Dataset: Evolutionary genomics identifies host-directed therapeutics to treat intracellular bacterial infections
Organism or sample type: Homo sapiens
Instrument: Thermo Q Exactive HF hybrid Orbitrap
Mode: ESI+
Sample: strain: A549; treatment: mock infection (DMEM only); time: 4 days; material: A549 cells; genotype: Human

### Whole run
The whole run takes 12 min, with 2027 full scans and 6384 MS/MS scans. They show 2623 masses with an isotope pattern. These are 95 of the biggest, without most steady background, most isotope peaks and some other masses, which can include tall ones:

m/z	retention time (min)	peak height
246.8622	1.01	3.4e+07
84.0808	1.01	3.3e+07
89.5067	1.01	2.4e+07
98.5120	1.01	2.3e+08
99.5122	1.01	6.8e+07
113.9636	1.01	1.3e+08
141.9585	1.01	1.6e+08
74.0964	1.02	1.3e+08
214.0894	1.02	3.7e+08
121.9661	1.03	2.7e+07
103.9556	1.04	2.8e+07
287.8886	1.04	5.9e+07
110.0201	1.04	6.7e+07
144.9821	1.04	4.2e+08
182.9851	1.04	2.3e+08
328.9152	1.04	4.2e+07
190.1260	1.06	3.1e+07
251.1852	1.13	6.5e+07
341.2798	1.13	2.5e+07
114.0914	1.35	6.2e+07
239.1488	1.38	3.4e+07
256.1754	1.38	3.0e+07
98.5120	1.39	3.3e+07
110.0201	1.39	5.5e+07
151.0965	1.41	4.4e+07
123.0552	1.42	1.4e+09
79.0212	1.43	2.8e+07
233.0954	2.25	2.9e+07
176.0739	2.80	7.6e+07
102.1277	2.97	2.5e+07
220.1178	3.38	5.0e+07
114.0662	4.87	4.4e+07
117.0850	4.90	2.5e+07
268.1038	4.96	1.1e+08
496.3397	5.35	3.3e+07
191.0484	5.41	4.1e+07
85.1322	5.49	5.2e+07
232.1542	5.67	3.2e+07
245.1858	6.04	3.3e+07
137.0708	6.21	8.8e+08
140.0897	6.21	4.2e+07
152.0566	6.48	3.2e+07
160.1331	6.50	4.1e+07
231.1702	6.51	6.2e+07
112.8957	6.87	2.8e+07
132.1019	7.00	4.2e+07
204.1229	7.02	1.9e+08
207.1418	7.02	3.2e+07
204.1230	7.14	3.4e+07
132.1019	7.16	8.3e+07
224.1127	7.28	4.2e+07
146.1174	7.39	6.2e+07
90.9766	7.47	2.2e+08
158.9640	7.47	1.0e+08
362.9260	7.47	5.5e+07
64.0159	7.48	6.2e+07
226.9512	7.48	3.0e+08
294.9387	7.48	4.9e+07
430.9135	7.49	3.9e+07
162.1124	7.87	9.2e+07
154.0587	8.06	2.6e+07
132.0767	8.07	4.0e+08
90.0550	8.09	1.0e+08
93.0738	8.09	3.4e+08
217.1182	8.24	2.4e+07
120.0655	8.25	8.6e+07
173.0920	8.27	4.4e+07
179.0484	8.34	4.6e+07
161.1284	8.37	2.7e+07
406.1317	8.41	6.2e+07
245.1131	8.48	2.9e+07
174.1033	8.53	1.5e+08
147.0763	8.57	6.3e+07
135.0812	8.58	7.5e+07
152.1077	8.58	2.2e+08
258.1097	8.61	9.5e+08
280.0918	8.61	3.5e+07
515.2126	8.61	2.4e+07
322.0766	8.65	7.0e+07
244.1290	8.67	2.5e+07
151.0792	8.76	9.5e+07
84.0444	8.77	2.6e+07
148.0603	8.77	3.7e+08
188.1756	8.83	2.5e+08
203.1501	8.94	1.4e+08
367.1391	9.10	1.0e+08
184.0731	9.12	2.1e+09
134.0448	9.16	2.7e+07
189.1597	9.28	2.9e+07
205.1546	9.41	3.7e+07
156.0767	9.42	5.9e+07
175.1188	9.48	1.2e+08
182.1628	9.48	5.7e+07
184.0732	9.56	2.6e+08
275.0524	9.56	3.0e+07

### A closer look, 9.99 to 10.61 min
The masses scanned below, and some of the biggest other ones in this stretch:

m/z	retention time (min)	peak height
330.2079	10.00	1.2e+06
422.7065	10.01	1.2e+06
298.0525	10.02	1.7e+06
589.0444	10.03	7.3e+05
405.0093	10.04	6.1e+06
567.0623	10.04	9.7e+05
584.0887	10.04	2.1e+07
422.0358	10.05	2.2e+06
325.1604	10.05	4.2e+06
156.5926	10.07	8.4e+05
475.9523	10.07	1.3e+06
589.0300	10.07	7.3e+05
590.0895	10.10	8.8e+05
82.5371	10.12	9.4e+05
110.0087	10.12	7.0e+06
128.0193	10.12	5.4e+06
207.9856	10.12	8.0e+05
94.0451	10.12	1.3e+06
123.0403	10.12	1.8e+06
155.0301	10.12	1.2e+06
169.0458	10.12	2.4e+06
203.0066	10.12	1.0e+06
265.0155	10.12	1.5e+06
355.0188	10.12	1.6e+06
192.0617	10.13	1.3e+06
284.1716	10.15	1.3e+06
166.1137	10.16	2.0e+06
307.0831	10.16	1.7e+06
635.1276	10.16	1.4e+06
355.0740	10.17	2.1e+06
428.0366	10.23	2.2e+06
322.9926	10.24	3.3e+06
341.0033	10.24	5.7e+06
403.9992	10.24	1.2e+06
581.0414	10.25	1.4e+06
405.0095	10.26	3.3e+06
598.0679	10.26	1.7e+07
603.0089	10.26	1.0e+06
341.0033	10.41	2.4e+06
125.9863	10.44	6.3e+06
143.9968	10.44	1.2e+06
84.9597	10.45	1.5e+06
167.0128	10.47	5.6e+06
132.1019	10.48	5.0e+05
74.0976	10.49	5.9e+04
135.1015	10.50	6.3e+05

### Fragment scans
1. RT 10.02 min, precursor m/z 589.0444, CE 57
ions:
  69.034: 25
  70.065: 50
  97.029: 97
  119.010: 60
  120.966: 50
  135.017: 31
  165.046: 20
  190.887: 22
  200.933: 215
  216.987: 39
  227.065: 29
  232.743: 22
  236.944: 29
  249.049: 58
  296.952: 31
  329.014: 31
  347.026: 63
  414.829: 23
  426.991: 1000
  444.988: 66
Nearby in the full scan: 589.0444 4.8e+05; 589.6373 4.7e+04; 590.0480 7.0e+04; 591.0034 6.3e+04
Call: Putatively Uridine diphosphate glucose (C15H24N2O17P2, [M+Na]+): O=c1ccn(C2OC(COP(=O)(O)OP(=O)(O)OC3OC(CO)C(O)C(O)C3O)C(O)C2O)c(=O)[nH]1 Regioisomers cannot be ruled out by MS2.
Assigned peaks: m/z 426.991 C9H14N2NaO12P2+; m/z 227.065 C9H11N2O5+; m/z 216.987 C5H7NaO6P+; m/z 135.017 C4H4N2NaO2+; m/z 119.010 C5H4NaO2+; m/z 97.029 C5H5O2+

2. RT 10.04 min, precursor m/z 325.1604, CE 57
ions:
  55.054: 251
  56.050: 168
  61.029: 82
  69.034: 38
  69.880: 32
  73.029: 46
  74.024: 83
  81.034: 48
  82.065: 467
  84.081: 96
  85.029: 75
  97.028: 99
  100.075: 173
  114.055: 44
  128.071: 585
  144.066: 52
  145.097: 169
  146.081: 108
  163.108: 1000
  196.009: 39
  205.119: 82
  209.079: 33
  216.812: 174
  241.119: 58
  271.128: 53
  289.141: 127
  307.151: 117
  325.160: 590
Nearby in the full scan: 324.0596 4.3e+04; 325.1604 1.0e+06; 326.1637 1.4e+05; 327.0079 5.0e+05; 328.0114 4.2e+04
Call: Likely 5-(beta-galactosyloxy)-lysine, NCC(CCC(N)C(=O)O)OC1OC(CO)C(O)C(O)C1O or a close isomer (C12H24N2O8, [M+H]+).
Assigned peaks: m/z 325.160 C12H25N2O8+ precursor; m/z 271.128 C12H19N2O5+; m/z 241.119 C11H17N2O4+; m/z 205.119 C8H17N2O4+; m/z 163.108 C6H15N2O3+; m/z 146.081 C6H12NO3+; m/z 145.097 C6H13N2O2+; m/z 144.066 C6H10NO3+; m/z 128.071 C6H10NO2+; m/z 114.055 C5H8NO2+; m/z 100.075 C5H10NO+; m/z 97.028 C5H5O2+; m/z 85.029 C4H5O2+; m/z 84.081 C5H10N+; m/z 82.065 C5H8N+; m/z 81.034 C5H5O+; m/z 74.024 C2H4NO2+; m/z 73.029 C3H5O2+; m/z 61.029 C2H5O2+; m/z 56.050 C3H6N+; m/z 55.054 C4H7+

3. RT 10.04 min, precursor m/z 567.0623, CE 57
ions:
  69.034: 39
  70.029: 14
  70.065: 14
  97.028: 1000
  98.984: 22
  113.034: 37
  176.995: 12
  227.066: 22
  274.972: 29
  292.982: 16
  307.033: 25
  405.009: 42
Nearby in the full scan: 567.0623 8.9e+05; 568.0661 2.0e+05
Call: Elutes with scan 1, and together they fit one molecule, C15H24N2O17P2, as [M+Na]+ there and [M+H]+ here. That would make the ion C15H25N2O17P2+.
Ranked candidates for C15H24N2O17P2 [M+H]+: Uridine diphosphate glucose, O=c1nc(O)ccn1C1OC(COP(=O)(O)OP(=O)(O)OC2OC(CO)C(O)C(O)C2O)C(O)C1O, p=0.18; O=c1ccn(C2OC(COP(=O)(O)OP(=O)(O)OC3OC(C(O)CO)C(O)C3O)C(O)C2O)c(=O)[nH]1, p=0.07; O=CC(O)C(O)C(O)C(CO)OP(=O)(OCC1OC(n2ccc(=O)[nH]c2=O)C(O)C1O)OP(=O)(O)O, p=0.07; O=c1ccn(C2OC(COP(=O)(O)OP(=O)(O)OC3C(O)C(O)C(O)C(O)C3O)C(O)C2O)c(=O)[nH]1, p=0.05; O=c1ccn(C2OC(COP(=O)(OP(=O)(O)O)C3(CO)OC(O)C(O)C(O)C3O)C(O)C2O)c(=O)[nH]1, p=0.04; none of these, p=0.59
Assigned peaks: m/z 405.009 C9H15N2O12P2+; m/z 97.028 C5H5O2+

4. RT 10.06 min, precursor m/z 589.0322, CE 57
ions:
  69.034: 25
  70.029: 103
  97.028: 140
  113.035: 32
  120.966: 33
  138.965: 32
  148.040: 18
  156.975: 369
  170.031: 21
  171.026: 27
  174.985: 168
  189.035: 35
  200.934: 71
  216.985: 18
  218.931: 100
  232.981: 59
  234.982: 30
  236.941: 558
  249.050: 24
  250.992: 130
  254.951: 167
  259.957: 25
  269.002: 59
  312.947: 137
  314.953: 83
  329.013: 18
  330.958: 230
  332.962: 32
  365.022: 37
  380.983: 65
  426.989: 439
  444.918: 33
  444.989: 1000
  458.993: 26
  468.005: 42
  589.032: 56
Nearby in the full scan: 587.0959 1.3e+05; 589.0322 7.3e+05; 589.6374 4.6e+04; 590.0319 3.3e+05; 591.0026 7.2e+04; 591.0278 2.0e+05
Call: Low-mass fragments fit 97.028 C5H5O2+, 70.029 C3H4NO+.

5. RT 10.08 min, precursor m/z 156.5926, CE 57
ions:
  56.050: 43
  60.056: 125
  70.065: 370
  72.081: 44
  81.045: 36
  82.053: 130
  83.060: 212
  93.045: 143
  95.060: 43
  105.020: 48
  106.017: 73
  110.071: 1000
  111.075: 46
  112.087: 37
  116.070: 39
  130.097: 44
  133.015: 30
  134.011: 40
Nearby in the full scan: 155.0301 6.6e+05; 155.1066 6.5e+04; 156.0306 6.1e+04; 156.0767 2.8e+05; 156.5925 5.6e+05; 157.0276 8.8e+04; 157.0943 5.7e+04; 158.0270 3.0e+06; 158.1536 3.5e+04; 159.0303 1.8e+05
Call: Unknown.

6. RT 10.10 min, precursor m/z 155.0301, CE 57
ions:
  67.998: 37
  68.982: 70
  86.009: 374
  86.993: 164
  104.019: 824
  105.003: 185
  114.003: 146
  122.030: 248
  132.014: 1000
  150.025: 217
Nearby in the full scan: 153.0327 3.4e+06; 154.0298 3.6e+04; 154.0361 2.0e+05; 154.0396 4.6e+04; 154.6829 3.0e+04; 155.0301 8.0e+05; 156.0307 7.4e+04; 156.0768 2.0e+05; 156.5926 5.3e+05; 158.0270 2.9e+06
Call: Likely magnesium adduct ion: MgC4H7N2O3+.

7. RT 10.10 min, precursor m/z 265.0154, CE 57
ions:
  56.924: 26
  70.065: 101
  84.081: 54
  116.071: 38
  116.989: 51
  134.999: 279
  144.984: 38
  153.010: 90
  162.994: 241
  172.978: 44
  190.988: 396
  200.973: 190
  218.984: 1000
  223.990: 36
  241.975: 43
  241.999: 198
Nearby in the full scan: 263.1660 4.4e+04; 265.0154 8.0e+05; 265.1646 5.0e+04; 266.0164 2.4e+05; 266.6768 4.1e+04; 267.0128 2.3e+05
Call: Unassigned.

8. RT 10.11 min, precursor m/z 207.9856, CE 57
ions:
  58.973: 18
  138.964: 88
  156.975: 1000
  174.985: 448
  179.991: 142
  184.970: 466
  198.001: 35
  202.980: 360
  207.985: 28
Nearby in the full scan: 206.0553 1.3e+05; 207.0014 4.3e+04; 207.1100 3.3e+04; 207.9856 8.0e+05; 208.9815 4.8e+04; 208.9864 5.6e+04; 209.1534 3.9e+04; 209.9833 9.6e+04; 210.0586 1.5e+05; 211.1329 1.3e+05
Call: Likely inorganic or metal-containing ion.

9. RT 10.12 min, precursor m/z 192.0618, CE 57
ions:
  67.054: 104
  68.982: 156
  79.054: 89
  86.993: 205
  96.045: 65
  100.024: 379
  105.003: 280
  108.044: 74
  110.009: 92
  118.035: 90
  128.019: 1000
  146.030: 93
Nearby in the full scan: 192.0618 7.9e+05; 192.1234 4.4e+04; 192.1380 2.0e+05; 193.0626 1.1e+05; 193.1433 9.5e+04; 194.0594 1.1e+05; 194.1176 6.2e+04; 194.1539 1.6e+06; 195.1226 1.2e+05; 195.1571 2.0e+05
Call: Low-mass fragments fit 108.044 C6H6NO+, 96.045 C5H6NO+, 79.054 C6H7+, 67.054 C5H7+.

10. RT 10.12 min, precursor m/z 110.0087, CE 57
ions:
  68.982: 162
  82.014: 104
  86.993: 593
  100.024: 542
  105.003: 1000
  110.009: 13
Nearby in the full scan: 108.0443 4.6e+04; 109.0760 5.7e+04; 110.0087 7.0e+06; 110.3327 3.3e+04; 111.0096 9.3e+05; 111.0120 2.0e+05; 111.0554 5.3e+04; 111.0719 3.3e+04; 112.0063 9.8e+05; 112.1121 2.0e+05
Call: Likely magnesium adduct ion: MgC3H4NO2+.

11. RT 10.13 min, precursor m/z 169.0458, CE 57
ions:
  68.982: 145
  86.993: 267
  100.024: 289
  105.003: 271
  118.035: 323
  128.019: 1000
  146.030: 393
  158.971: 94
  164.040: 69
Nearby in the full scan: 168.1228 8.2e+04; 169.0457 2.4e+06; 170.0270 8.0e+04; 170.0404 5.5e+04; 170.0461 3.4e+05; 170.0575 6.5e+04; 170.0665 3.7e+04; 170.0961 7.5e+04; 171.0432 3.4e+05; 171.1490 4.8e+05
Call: Likely magnesium adduct ion: MgC5H9N2O3+.

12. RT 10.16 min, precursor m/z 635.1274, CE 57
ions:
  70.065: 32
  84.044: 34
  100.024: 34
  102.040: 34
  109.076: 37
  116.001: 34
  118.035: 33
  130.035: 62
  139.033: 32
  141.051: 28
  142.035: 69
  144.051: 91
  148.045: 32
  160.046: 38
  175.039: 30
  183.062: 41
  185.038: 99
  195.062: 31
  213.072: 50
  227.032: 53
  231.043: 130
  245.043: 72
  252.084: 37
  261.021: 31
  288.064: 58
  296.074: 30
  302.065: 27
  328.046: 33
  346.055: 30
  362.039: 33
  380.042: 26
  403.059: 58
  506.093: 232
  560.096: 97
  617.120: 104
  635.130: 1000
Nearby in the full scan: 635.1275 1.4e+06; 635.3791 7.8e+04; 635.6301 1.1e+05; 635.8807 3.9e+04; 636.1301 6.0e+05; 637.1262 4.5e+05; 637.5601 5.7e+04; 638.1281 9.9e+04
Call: Precursor loses C2H5NO2 to 560.096. Low-mass fragments fit 109.076 C6H9N2+, 84.044 C4H6NO+, 70.065 C4H8N+.

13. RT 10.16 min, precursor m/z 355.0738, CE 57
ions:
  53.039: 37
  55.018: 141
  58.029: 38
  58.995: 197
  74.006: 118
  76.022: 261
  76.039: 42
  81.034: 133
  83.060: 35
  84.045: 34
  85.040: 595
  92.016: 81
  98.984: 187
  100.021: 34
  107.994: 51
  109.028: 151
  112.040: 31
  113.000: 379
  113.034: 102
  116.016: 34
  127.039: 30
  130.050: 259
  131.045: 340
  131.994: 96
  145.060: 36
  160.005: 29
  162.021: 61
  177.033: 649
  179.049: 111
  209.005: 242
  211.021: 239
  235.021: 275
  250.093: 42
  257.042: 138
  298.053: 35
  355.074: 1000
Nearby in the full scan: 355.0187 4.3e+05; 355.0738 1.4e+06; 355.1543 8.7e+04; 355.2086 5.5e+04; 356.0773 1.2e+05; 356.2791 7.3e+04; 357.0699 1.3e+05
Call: Likely Cys-Gly disulfide, NC(CSSCC(N)C(=O)NCC(=O)O)C(=O)NCC(=O)O or a close isomer (C10H18N4O6S2, [M+H]+).
Assigned peaks: m/z 355.074 C10H19N4O6S2+ precursor; m/z 298.053 C8H16N3O5S2+; m/z 235.021 C7H11N2O3S2+; m/z 211.021 C5H11N2O3S2+; m/z 209.005 C5H9N2O3S2+; m/z 179.049 C5H11N2O3S+; m/z 177.033 C5H9N2O3S+; m/z 162.021 C5H8NO3S+; m/z 145.060 C5H9N2O3+; m/z 131.045 C4H7N2O3+; m/z 130.050 C5H8NO3+; m/z 127.039 C6H7O3+; m/z 116.016 C4H6NOS+; m/z 113.034 C4H5N2O2+; m/z 112.040 C5H6NO2+; m/z 109.028 C6H5O2+; m/z 100.021 C4H6NS+; m/z 92.016 C2H6NOS+; m/z 85.040 C3H5N2O+; m/z 84.045 C4H6NO+; m/z 83.060 C4H7N2+; m/z 81.034 C5H5O+; m/z 76.039 C2H6NO2+; m/z 76.022 C2H6NS+; m/z 74.006 C2H4NS+; m/z 58.995 C2H3S+; m/z 58.029 C2H4NO+; m/z 55.018 C3H3O+; m/z 53.039 C4H5+

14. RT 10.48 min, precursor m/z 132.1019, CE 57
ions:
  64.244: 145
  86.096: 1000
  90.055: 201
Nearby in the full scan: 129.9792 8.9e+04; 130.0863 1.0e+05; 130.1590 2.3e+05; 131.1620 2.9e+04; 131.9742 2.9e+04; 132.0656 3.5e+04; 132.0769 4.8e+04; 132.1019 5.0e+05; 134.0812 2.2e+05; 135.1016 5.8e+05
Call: Likely formula C6H13NO2 ([M+H]+, ion C6H14NO2+).
Ranked candidates for C6H13NO2 [M+H]+: Leucine, CC(C)CC(N)C(=O)O, p=0.50; 2-(propylamino)propanoic acid, CCCNC(C)C(=O)O, p=0.04; 2-(propan-2-ylamino)propanoic acid, CC(C)NC(C)C(=O)O, p=0.04; none of these, p=0.42
Assigned peaks: m/z 90.055 C3H8NO2+; m/z 86.096 C5H12N+

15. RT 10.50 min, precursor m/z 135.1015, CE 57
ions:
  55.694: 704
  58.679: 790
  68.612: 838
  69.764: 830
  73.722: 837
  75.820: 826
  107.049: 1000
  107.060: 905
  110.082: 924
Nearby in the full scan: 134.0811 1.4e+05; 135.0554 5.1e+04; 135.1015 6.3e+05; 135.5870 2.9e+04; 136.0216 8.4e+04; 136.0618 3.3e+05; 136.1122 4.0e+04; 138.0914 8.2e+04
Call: Tentative composition C6H15O3+. Some main peaks are unassigned, so the spectrum may be mixed.

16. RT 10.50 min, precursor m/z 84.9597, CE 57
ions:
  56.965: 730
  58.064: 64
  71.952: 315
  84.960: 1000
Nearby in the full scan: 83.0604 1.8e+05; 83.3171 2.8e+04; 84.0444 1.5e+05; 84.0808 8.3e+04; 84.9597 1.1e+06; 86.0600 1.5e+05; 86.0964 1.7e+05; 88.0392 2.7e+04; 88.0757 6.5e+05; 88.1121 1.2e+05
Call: Likely inorganic or metal-containing ion. This scan alone may not settle the call.

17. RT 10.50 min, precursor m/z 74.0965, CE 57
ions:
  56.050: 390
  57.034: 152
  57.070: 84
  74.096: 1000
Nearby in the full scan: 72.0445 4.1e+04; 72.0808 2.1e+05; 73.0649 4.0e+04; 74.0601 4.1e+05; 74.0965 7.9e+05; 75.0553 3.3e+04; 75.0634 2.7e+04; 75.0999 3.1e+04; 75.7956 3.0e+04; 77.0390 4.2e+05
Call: Tentative composition C4H12N+.

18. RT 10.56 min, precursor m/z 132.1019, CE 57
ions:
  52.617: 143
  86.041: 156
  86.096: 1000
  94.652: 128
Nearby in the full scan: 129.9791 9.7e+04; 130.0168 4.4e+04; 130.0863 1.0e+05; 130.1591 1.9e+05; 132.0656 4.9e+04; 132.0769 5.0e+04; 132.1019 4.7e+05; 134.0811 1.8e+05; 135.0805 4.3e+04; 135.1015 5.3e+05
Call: Likely formula C6H13NO2 ([M+H]+, ion C6H14NO2+). Class: Carboxylic acids and derivatives. This scan alone may not settle the call.
Ranked candidates for C6H13NO2 [M+H]+: Leucine, CC(C)CC(N)C(=O)O, p=0.45; 2-(propylamino)propanoic acid, CCCNC(C)C(=O)O, p=0.04; 2-(propan-2-ylamino)propanoic acid, CC(C)NC(C)C(=O)O, p=0.03; none of these, p=0.48
Assigned peaks: m/z 86.096 C5H12N+

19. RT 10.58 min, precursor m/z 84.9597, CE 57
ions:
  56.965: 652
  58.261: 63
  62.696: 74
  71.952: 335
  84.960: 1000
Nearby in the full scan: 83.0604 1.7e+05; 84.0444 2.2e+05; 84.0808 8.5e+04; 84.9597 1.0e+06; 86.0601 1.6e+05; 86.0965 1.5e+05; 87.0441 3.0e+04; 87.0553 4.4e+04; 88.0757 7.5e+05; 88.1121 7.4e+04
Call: Likely inorganic or metal-containing ion. This scan alone may not settle the call.

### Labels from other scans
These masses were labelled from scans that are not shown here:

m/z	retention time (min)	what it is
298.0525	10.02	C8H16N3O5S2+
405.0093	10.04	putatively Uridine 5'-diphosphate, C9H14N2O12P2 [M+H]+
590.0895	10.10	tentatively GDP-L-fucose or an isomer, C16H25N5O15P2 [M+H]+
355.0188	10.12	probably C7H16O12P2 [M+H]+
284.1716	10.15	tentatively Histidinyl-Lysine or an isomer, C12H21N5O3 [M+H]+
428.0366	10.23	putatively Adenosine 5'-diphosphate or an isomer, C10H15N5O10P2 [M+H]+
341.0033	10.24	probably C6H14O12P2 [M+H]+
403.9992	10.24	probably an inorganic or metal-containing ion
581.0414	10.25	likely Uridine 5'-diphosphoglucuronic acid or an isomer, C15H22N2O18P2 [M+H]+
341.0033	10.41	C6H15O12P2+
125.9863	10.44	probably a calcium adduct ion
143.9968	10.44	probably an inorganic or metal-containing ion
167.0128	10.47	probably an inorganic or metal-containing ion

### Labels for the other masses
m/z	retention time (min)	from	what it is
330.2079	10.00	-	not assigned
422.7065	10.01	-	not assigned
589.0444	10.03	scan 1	putatively Uridine diphosphate glucose or an isomer, C15H24N2O17P2 [M+Na]+
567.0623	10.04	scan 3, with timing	probably [M+H]+ of the molecule that gives 589.0444 (putatively Uridine diphosphate glucose or an isomer)
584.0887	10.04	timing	probably [M+NH4]+ of the molecule that gives 589.0444 (putatively Uridine diphosphate glucose or an isomer)
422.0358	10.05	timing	probably [M+NH4]+ of the molecule that gives 405.0093 (putatively Uridine 5'-diphosphate)
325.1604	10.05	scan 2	likely 5-(beta-galactosyloxy)-lysine or an isomer, C12H24N2O8 [M+H]+
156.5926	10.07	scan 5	not assigned
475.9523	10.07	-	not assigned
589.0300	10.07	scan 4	not assigned
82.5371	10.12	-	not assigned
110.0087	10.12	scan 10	probably a magnesium adduct ion
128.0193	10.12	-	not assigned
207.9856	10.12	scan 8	probably an inorganic or metal-containing ion
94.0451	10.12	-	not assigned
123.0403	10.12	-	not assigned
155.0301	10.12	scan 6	probably a magnesium adduct ion
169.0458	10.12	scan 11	probably a magnesium adduct ion
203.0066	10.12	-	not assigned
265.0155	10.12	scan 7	not assigned
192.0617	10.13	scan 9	not assigned
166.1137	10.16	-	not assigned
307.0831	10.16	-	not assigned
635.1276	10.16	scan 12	not assigned
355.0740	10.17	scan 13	likely Cys-Gly disulfide or an isomer, C10H18N4O6S2 [M+H]+
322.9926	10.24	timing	probably [M+H-H2O]+ of the molecule that gives 341.0033 (C6H14O12P2)
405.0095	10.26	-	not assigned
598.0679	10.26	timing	probably [M+NH4]+ of the molecule that gives 581.0414 (likely Uridine 5'-diphosphoglucuronic acid or an isomer)
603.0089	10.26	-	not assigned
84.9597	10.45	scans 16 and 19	probably an inorganic or metal-containing ion
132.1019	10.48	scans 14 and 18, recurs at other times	probably C6H13NO2 [M+H]+ (perhaps background, or a peak's tail)
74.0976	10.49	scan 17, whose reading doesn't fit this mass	not assigned
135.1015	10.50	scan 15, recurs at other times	tentatively C6H15O3+ (the spectrum may be mixed) (perhaps background, or a peak's tail)

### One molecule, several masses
- At 10.03 min, 3 masses probably come from one molecule, putatively Uridine diphosphate glucose or an isomer (C15H24N2O17P2): 589.0444 [M+Na]+, 567.0623 [M+H]+ and 584.0887 [M+NH4]+.
- At 10.04 min, 2 masses probably come from one molecule, putatively Uridine 5'-diphosphate (C9H14N2O12P2): 405.0093 [M+H]+ and 422.0358 [M+NH4]+.
- At 10.24 min, 2 masses probably come from one molecule, C6H14O12P2: 341.0033 [M+H]+ and 322.9926 [M+H-H2O]+.
- At 10.25 min, 2 masses probably come from one molecule, likely Uridine 5'-diphosphoglucuronic acid or an isomer (C15H22N2O18P2): 581.0414 [M+H]+ and 598.0679 [M+NH4]+.